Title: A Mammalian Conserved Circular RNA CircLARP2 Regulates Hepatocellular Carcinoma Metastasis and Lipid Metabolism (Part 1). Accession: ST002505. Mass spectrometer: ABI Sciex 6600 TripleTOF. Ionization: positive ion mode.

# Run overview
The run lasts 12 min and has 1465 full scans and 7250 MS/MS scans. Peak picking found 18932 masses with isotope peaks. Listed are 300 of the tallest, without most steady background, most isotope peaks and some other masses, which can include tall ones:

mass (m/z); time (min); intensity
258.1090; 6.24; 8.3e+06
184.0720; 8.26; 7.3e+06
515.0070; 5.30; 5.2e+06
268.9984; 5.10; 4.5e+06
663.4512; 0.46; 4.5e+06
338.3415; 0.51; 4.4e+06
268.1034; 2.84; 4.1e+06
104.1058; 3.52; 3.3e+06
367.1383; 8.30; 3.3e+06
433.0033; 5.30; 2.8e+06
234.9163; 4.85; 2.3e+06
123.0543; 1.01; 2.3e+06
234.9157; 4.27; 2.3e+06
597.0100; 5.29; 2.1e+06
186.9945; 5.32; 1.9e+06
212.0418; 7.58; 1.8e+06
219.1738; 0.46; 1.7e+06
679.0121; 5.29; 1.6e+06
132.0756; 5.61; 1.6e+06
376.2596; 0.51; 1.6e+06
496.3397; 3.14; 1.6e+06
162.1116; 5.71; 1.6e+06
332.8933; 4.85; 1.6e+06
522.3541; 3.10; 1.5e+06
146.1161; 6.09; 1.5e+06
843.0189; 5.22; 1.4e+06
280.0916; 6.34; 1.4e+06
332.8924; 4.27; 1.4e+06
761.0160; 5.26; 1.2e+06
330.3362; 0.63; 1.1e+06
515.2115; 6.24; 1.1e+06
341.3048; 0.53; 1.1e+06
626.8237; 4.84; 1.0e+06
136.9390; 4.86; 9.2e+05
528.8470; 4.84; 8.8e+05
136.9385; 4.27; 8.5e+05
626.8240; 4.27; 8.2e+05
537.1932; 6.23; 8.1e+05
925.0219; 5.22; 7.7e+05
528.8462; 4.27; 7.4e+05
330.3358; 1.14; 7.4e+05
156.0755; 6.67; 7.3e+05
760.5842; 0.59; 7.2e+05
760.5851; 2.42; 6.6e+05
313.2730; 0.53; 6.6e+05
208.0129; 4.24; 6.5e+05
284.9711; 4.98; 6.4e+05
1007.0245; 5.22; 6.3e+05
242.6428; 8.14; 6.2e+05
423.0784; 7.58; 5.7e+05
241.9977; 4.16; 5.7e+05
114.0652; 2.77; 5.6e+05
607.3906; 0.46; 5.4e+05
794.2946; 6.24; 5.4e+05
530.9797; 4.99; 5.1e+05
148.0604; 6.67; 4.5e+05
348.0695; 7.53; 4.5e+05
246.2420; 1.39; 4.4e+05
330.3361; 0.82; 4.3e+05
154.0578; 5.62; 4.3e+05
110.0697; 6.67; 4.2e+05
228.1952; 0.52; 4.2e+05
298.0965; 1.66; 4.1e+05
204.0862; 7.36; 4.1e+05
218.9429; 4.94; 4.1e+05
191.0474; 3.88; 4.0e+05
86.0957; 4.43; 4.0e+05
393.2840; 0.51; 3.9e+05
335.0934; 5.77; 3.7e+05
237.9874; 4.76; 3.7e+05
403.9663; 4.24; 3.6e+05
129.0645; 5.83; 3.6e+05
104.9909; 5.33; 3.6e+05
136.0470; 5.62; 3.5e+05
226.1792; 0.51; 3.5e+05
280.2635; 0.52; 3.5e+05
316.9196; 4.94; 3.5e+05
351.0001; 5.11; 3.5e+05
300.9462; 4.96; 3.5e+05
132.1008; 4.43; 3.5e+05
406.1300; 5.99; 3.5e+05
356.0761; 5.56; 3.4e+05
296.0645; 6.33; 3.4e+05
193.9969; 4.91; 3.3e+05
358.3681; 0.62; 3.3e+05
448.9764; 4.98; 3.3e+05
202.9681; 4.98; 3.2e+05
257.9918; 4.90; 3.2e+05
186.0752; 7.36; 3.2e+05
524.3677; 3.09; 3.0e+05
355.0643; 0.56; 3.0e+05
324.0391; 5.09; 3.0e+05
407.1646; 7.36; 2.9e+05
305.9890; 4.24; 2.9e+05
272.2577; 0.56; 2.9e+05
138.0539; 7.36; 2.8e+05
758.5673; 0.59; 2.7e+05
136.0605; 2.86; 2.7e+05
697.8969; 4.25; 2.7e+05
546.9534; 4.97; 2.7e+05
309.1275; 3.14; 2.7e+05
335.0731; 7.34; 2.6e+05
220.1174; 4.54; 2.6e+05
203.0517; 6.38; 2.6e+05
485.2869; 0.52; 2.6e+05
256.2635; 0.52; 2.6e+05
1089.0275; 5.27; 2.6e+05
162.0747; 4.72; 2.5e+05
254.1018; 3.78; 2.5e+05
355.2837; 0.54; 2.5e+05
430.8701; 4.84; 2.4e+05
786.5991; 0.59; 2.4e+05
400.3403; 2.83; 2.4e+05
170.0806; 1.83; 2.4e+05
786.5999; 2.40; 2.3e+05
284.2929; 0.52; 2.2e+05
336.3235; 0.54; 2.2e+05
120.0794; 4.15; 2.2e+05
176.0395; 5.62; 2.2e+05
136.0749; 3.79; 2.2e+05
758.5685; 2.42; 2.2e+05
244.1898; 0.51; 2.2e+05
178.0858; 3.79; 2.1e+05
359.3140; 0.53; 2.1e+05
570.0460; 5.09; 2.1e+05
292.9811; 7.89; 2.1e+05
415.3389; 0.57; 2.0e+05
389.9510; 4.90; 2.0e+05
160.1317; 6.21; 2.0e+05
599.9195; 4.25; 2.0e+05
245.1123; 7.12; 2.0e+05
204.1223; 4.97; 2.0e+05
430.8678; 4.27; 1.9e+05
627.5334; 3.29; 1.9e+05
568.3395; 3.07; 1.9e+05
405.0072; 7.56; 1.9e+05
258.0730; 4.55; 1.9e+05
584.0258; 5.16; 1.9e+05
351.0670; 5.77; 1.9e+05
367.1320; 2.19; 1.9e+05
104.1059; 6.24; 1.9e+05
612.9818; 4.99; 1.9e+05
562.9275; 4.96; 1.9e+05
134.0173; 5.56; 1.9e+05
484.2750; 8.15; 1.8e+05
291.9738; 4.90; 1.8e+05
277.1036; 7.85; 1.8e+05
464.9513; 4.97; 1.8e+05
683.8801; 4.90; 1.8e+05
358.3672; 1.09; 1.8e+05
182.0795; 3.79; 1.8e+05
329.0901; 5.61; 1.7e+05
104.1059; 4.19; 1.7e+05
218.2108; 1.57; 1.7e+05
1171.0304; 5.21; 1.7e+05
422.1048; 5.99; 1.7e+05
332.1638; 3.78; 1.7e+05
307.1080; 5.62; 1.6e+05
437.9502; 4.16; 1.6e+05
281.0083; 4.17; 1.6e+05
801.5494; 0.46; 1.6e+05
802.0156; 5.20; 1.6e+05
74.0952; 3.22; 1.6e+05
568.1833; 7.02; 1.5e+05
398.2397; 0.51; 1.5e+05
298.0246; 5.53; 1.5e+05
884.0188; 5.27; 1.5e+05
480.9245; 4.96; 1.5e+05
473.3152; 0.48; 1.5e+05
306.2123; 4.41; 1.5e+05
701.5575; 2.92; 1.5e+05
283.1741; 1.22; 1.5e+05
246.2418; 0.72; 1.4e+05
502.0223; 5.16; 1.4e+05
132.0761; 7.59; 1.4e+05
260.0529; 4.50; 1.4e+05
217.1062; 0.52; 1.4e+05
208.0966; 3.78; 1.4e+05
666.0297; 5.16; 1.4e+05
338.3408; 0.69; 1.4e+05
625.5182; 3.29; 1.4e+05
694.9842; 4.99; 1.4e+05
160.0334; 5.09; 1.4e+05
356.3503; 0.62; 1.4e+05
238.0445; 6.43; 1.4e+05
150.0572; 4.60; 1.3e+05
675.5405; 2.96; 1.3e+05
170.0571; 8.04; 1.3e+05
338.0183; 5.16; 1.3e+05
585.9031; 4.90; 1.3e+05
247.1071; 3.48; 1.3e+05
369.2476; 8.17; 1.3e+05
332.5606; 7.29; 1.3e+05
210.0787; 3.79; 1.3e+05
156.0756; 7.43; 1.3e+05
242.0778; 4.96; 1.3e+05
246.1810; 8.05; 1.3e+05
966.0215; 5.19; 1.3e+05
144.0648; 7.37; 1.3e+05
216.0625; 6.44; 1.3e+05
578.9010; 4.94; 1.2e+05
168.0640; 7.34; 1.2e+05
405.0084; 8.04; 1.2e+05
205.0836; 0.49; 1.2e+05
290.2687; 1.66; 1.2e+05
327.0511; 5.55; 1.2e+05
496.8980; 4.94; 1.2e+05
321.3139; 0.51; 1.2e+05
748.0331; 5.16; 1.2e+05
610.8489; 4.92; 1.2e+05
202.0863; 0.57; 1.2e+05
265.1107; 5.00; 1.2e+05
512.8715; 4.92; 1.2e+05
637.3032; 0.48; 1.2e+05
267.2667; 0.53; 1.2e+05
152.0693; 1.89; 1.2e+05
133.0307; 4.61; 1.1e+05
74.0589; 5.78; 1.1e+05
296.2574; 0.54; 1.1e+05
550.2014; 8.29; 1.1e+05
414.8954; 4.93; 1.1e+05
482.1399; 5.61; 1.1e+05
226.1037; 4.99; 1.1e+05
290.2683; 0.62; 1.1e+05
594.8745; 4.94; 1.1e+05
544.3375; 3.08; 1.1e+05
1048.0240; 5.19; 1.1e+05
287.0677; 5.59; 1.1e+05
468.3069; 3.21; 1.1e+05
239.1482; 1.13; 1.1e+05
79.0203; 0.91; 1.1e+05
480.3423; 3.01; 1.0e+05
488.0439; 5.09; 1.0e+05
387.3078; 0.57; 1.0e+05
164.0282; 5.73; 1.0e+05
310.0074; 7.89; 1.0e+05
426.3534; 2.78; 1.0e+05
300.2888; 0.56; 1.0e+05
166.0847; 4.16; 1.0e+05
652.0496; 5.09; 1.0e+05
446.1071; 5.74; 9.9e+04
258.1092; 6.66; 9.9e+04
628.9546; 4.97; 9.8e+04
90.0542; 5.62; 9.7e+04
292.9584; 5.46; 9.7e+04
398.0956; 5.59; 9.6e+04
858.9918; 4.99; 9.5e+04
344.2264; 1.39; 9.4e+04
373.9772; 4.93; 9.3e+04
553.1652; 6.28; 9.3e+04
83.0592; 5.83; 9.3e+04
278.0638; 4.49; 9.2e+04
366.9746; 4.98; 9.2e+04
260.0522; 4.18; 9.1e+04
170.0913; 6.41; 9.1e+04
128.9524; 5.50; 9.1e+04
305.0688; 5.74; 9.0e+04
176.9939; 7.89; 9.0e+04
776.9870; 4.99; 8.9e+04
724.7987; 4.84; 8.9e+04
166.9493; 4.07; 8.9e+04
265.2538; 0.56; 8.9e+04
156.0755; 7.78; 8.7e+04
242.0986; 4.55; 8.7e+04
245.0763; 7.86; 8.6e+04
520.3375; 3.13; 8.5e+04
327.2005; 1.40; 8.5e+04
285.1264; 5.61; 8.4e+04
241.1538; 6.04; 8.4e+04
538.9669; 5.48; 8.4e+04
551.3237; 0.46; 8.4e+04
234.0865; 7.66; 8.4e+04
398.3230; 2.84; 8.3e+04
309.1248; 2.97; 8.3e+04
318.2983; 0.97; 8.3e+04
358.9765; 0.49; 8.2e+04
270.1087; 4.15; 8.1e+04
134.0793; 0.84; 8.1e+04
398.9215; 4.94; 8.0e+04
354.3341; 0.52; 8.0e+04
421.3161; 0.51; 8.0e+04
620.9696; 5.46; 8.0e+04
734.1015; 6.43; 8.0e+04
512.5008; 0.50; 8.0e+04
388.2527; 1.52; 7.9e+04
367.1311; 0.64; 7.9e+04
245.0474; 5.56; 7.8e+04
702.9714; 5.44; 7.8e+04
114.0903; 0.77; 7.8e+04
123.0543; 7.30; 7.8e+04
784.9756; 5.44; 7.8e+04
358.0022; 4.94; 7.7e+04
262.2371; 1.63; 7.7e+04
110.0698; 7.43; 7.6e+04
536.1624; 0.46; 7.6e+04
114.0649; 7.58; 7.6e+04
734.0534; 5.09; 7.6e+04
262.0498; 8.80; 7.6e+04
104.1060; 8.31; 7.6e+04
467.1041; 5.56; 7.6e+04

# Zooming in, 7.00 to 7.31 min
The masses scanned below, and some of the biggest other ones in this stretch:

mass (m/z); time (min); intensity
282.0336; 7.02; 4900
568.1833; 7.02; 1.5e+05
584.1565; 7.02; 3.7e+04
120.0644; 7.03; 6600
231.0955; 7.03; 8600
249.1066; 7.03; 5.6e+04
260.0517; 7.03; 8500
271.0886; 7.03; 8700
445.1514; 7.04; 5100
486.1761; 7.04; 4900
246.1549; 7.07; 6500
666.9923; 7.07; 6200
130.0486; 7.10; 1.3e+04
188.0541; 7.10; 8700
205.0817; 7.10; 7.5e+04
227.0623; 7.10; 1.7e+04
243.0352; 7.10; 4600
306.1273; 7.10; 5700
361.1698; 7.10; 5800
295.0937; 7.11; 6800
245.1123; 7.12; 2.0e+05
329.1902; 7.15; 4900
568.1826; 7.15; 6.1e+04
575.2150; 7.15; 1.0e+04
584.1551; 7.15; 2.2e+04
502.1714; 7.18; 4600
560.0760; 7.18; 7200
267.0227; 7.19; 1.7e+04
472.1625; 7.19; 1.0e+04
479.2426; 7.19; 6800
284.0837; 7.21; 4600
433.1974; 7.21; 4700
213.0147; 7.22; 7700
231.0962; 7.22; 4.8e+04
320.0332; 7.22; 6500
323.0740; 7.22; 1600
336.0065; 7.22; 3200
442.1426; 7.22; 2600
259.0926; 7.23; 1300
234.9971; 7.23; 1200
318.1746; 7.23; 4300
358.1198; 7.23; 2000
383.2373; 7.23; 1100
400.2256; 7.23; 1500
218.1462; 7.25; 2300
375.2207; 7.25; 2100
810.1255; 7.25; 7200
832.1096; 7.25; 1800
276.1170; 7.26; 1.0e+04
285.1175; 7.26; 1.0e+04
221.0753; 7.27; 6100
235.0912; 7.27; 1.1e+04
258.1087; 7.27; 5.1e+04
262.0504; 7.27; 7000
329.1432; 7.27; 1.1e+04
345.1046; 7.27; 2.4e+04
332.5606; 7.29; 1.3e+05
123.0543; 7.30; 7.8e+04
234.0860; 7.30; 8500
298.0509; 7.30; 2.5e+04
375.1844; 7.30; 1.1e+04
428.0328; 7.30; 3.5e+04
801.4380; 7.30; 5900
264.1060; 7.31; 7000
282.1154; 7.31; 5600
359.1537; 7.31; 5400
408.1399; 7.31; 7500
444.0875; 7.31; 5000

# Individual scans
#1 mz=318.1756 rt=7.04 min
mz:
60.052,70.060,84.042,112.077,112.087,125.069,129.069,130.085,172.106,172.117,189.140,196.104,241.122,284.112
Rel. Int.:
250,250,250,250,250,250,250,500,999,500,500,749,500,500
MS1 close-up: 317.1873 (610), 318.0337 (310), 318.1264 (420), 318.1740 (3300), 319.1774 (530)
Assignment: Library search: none. No formula scored well. Mass differences fit C6H10O4 to 172.117. By mass alone: 112.077 C6H10NO+.

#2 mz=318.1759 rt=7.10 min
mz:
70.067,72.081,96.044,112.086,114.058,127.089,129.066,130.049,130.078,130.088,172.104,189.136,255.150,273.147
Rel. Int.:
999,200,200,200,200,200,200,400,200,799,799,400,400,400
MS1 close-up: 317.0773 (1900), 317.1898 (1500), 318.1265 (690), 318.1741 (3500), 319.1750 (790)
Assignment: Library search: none. No formula scored well. By mass alone: 72.081 C4H10N+.

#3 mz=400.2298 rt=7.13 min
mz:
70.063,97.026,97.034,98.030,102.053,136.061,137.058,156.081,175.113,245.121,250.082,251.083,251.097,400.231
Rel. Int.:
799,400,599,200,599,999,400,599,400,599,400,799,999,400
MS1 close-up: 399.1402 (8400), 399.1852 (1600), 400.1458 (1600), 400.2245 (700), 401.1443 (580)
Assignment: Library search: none. No formula scored well. By mass alone: 156.081 C11H10N+.

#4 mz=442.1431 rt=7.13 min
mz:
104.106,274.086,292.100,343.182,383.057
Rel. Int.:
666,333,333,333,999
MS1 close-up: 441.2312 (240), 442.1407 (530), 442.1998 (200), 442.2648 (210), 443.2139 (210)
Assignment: The ion is C19H20N7O6+. This scan alone may not settle the call. The spectrum may be mixed.

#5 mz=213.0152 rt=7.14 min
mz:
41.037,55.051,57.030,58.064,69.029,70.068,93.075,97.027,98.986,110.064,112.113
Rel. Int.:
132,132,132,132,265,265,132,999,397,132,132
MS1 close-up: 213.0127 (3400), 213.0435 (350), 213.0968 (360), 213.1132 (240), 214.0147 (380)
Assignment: The ion is C5H10O7P+. Some main peaks are unassigned, so the spectrum may be mixed.

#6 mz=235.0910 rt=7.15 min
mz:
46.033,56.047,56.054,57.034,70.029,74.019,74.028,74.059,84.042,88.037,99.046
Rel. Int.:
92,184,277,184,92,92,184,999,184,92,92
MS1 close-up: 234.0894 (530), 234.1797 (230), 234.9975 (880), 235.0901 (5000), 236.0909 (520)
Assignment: Ion formula probably C8H15N2O6+. This scan alone may not settle the call.
Peaks:
- 74.059 C3H8NO+
- 70.029 C3H4NO+
- 57.034 C3H5O+
Possible structures for C8H14N2O6 [M+H]+ (probability):
- 0.34 Ethylenediaminetriacetic acid, O=C(O)CNCCN(CC(=O)O)CC(=O)O
- 0.03 Thr-Asp, CC(O)C(N)C(=O)NC(CC(=O)O)C(=O)O
- 0.63 something else

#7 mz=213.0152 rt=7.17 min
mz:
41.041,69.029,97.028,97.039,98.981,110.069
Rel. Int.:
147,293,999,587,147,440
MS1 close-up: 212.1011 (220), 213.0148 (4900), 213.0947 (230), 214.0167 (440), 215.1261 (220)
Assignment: The ion is C5H10O7P+. Some main peaks are unassigned, so the spectrum may be mixed.

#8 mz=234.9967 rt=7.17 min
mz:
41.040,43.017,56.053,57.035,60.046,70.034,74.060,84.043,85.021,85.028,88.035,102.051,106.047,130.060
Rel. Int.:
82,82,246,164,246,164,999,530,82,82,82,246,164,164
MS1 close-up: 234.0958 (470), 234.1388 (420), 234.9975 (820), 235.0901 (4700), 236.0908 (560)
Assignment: The ion is C5H9NaO7P+. Another ion of the same compound would help confirm this. Some main peaks are unassigned, so the spectrum may be mixed. The spectrum may be mixed.

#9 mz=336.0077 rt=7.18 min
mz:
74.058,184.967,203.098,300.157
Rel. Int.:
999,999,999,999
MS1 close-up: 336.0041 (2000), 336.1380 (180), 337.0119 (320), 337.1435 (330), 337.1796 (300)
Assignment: The ion is C8H15KN3O5S2+. Another ion of the same compound would help confirm this.

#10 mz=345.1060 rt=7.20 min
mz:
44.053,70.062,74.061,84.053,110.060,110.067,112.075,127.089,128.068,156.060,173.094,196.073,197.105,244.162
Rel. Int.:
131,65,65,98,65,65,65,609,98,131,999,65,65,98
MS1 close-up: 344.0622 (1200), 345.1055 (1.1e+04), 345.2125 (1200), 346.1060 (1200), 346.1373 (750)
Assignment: The ion is C10H22N2O9P+. This scan alone may not settle the call.

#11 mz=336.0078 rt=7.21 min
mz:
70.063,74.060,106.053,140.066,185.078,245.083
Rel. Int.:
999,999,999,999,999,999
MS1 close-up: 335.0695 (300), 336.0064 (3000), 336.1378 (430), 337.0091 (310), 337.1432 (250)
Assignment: The ion is C8H15KN3O5S2+. Class: Carboxylic acids and derivatives. Another ion of the same compound would help confirm this.
Peaks:
- 74.060 C3H8NO+

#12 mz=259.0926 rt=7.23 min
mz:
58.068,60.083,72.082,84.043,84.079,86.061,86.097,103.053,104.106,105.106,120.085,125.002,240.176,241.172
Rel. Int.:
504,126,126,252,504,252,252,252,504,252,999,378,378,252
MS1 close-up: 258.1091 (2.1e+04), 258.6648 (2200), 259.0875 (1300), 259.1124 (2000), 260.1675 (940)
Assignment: The ion is C10H15N2O6+. Another ion of the same compound would help confirm this. Some main peaks are unassigned, so the spectrum may be mixed.

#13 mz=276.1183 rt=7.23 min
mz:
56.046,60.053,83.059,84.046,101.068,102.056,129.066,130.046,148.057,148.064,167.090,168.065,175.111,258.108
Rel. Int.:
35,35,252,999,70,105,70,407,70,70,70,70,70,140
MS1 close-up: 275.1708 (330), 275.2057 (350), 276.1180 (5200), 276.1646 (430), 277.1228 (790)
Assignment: Likely formula C10H17N3O6 ([M+H]+, ion C10H18N3O6+). Class: Carboxylic acids and derivatives.
Peaks:
- 258.108 C10H16N3O5+
- 168.065 C8H10NO3+
- 167.090 C6H15O5+
- 129.066 C5H9N2O2+
- 102.056 C4H8NO2+
- 84.046 C4H6NO+
- 83.059 C4H7N2+
Possible structures for C10H17N3O6 [M+H]+ (probability):
- 0.14 Gln-Glu, NC(=O)CCC(N)C(=O)NC(CCC(=O)O)C(=O)O
- 0.86 something else

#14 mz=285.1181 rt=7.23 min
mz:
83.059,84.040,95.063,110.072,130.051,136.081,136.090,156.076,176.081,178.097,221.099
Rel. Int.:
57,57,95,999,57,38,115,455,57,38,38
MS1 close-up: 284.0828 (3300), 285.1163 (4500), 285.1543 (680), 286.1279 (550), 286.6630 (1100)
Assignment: Likely formula C11H16N4O5 ([M+H]+, ion C11H17N4O5+). Class: Carboxylic acids and derivatives.
Peaks:
- 176.081 C9H10N3O+
- 156.076 C6H10N3O2+
- 130.051 C5H8NO3+
- 110.072 C5H8N3+
- 83.059 C4H7N2+
Possible structures for C11H16N4O5 [M+H]+ (probability):
- 0.22 Glutamylhistidine, NC(CCC(=O)O)C(=O)NC(Cc1c[nH]cn1)C(=O)O
- 0.78 something else

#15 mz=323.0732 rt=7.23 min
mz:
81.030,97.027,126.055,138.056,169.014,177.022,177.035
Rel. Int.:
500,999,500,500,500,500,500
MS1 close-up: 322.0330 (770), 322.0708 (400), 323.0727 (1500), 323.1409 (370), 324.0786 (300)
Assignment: Likely formula C11H16N4O5 ([M+K]+, ion C11H16KN4O5+). Class: Carboxylic acids and derivatives. Another ion of the same compound would help confirm this.
Peaks:
- 169.014 C7H5O5+
- 126.055 C6H8NO2+

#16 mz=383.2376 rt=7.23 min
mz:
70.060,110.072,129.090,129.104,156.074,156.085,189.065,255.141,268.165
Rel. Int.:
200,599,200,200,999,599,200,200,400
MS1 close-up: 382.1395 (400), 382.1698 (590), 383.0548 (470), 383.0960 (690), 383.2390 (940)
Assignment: Tentatively CC(C)C(NC(=O)C(N)CCCCN)C(=O)NC(Cc1cnc[nH]1)C(=O)O or a related isomer (C17H30N6O4, [M+H]+). Class: Polypeptides. This scan alone may not settle the call. The spectrum may be mixed.
Peaks:
- 268.165 C13H22N3O3+
- 189.065 C10H9N2O2+
- 110.072 C5H8N3+

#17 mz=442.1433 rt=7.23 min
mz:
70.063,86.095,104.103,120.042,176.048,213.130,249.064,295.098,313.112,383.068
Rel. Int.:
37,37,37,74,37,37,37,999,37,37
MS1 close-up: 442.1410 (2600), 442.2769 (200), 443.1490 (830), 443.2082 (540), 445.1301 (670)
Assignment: [M+H]+ of C19H19N7O6; best candidate, uncertain: folic acid, Nc1nc(=O)c2nc(CNc3ccc(C(=O)NC(CCC(=O)O)C(=O)O)cc3)cnc2[nH]1.
Possible structures for C19H19N7O6 [M+H]+ (probability):
- 0.64 folic acid, Nc1nc(=O)c2nc(CNc3ccc(C(=O)NC(CCC(=O)O)C(=O)O)cc3)cnc2[nH]1
- 0.36 something else

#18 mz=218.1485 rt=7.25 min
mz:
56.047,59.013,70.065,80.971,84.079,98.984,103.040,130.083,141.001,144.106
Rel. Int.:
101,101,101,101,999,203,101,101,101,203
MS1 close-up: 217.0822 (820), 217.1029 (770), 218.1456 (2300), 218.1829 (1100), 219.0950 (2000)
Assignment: Ion formula probably C9H20N3O3+. This scan alone may not settle the call.

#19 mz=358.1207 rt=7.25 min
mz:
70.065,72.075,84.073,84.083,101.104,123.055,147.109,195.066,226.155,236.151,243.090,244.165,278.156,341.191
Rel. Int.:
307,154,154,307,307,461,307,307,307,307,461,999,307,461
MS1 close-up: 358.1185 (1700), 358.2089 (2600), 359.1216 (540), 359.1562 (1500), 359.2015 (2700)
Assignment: Ion formula probably C12H21N3NaO8+. This scan alone may not settle the call. The spectrum may be mixed.

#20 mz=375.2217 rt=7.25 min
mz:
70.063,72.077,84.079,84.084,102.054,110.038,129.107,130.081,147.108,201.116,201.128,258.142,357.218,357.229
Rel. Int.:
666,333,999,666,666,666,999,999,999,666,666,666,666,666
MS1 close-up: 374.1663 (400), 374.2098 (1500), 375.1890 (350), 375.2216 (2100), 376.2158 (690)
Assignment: Ion formula probably C16H31N4O6+. This spectrum alone may not be enough to confirm it.

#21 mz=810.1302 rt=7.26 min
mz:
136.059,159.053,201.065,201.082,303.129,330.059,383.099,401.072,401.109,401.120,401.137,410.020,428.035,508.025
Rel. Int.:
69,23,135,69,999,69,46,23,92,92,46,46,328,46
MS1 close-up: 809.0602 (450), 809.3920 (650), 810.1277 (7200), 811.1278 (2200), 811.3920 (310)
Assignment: Likely formula C23H38N7O17P3S ([M+H]+, ion C23H39N7O17P3S+). Class: Fatty Acyls.
Peaks:
- 136.059 C4H10NO4+
Possible structures for C23H38N7O17P3S [M+H]+ (probability):
- 0.15 Acetyl-CoA, CC(=O)SCCNC(=O)CCNC(=O)C(O)C(C)(C)COP(=O)(O)OP(=O)(O)OCC1OC(n2cnc3c(N)ncnc32)C(O)C1OP(=O)(O)O
- 0.09 CC(C)(COP(=O)(O)OP(=O)(O)OCC1OC(n2cnc3c(N)ncnc32)C(O)C1OP(=O)(O)O)C(O)C(=O)NCCC(=O)NCCSCC=O
- 0.08 CC(=O)SCCNC(=O)CCNC(=O)C(O)C(C)(C)COP(=O)(O)OP(=O)(O)OCC1OC(n2cnc3c(N)ncnc32)C(OP(=O)(O)O)C1O
- 0.68 something else

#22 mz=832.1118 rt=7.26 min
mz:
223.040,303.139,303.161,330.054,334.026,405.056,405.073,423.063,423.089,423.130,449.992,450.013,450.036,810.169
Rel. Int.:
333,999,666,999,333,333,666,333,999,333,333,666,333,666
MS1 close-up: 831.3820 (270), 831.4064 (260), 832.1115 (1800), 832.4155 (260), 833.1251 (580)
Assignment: Appears at about the same time as scan 21, and together they fit one molecule, C23H38N7O17P3S, as [M+H]+ there and [M+Na]+ here. [M+Na]+ of C23H38N7O17P3S, probably Acetyl-CoA, CC(=O)SCCNC(=O)CCNC(=O)C(O)C(C)(C)COP(=O)(O)OP(=O)(O)OCC1OC(n2cnc3c(N)ncnc32)C(O)C1OP(=O)(O)O. Class: Fatty Acyls.
Possible structures for C23H38N7O17P3S [M+Na]+ (probability):
- 0.84 Acetyl-CoA, CC(=O)SCCNC(=O)CCNC(=O)C(O)C(C)(C)COP(=O)(O)OP(=O)(O)OCC1OC(n2cnc3c(N)ncnc32)C(O)C1OP(=O)(O)O
- 0.16 something else

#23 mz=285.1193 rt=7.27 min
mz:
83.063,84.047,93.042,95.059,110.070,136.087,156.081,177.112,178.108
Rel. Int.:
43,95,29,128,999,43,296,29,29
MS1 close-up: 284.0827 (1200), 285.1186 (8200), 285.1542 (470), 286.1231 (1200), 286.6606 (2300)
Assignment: Likely formula C11H16N4O5 ([M+H]+, ion C11H17N4O5+). Class: Carboxylic acids and derivatives.
Peaks:
- 136.087 C7H10N3+
- 110.070 C5H8N3+
- 95.059 C5H7N2+
Possible structures for C11H16N4O5 [M+H]+ (probability):
- 0.23 Glutamylhistidine, NC(CCC(=O)O)C(=O)NC(Cc1c[nH]cn1)C(=O)O
- 0.77 something else

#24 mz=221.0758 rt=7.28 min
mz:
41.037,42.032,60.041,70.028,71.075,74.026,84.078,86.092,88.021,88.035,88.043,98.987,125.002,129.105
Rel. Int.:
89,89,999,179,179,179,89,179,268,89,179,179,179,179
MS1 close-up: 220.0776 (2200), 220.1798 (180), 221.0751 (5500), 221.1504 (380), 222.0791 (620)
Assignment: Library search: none. No formula scored well. By mass alone: 70.028 C3H4NO+, 42.032 C2H4N+, 41.037 C3H5+.

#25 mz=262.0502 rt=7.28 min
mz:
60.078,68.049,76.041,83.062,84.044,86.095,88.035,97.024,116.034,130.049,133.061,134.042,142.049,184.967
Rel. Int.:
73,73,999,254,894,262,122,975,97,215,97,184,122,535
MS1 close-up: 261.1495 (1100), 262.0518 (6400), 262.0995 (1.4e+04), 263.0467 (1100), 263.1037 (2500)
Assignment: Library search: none. No formula scored well. By mass alone: 116.034 C4H6NO3+, 84.044 C4H6NO+, 83.062 C4H7N2+. The spectrum may be mixed.

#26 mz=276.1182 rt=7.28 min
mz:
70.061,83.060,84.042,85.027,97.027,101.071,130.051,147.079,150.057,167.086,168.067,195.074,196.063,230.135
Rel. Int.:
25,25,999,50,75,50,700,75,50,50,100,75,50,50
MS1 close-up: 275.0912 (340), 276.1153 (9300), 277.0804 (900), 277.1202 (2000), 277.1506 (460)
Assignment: The ion is C10H18N3O6+.

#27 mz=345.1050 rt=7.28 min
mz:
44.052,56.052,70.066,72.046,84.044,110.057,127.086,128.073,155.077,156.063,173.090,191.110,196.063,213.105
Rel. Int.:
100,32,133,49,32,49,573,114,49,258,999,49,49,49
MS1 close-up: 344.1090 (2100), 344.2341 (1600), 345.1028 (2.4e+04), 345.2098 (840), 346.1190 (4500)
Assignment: The ion is C10H22N2O9P+. This scan alone may not settle the call. Some main peaks are unassigned, so the spectrum may be mixed.

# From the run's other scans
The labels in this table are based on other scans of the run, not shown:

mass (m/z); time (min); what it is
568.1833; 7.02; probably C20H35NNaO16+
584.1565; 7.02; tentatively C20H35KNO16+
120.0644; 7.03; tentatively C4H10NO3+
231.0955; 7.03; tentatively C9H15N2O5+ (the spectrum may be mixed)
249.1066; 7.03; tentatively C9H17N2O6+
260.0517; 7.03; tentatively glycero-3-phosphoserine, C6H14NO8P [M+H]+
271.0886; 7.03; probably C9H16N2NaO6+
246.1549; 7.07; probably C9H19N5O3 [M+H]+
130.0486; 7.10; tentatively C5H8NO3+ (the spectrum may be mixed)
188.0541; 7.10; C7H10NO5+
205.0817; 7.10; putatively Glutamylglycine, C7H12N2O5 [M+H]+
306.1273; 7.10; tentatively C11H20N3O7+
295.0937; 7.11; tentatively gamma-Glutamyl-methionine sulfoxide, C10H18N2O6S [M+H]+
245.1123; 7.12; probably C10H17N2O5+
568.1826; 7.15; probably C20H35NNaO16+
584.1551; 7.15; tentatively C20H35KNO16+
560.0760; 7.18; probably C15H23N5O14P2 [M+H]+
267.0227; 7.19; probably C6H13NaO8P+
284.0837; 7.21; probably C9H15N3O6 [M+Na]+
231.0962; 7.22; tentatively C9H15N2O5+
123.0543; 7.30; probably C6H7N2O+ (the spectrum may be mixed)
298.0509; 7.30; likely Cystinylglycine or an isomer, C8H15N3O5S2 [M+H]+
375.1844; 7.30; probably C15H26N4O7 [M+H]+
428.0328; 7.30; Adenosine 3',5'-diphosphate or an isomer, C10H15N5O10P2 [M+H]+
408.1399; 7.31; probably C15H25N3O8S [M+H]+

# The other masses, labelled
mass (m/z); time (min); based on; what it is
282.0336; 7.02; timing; probably [M+Na]+ of the molecule that gives 260.0517 (tentatively glycero-3-phosphoserine)
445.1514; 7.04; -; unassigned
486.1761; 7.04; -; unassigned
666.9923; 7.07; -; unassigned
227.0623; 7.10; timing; probably [M+Na]+ of the molecule that gives 205.0817 (putatively Glutamylglycine)
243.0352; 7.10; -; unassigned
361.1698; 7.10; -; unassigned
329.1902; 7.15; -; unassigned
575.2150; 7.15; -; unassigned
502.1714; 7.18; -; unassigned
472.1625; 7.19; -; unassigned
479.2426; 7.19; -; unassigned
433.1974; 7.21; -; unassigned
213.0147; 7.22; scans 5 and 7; probably C5H10O7P+ (the spectrum may be mixed)
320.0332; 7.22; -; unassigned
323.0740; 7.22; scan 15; probably C11H16N4O5 [M+K]+
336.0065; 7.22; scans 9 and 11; probably C8H15KN3O5S2+
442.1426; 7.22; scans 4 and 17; tentatively folic acid, C19H19N7O6 [M+H]+
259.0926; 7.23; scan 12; probably C10H15N2O6+ (the spectrum may be mixed)
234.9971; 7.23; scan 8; probably C5H9NaO7P+ (the spectrum may be mixed)
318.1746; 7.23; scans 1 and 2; unassigned
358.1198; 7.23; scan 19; tentatively C12H21N3NaO8+ (the spectrum may be mixed)
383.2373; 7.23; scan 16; tentatively CC(C)C(NC(=O)C(N)CCCCN)C(=O)NC(Cc1cnc[nH]1)C(=O)O or an isomer, C17H30N6O4 [M+H]+ (the spectrum may be mixed)
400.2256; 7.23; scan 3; unassigned
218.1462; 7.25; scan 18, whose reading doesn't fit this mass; unassigned
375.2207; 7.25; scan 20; tentatively C16H31N4O6+
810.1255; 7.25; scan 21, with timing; probably [M+H]+ of the molecule that gives 832.1096 (likely Acetyl-CoA)
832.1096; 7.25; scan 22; likely Acetyl-CoA, C23H38N7O17P3S [M+Na]+
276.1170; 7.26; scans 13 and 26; probably C10H17N3O6 [M+H]+
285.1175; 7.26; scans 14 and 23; probably C11H16N4O5 [M+H]+
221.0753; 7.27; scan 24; unassigned
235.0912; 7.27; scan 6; tentatively C8H15N2O6+
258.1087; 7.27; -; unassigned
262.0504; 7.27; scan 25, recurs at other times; unassigned (perhaps background, or a peak's tail)
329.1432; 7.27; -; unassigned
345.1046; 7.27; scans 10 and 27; probably C10H22N2O9P+
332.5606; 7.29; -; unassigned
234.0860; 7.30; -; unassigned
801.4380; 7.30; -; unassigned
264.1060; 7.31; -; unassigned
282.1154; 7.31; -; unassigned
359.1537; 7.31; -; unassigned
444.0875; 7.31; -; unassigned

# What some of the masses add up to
- At 7.03 min, 2 masses probably come from one molecule, tentatively glycero-3-phosphoserine (C6H14NO8P): 260.0517 [M+H]+ and 282.0336 [M+Na]+.
- At 7.10 min, 2 masses probably come from one molecule, putatively Glutamylglycine (C7H12N2O5): 205.0817 [M+H]+ and 227.0623 [M+Na]+.
- At 7.25 min, 2 masses probably come from one molecule, likely Acetyl-CoA (C23H38N7O17P3S): 832.1096 [M+Na]+ and 810.1255 [M+H]+.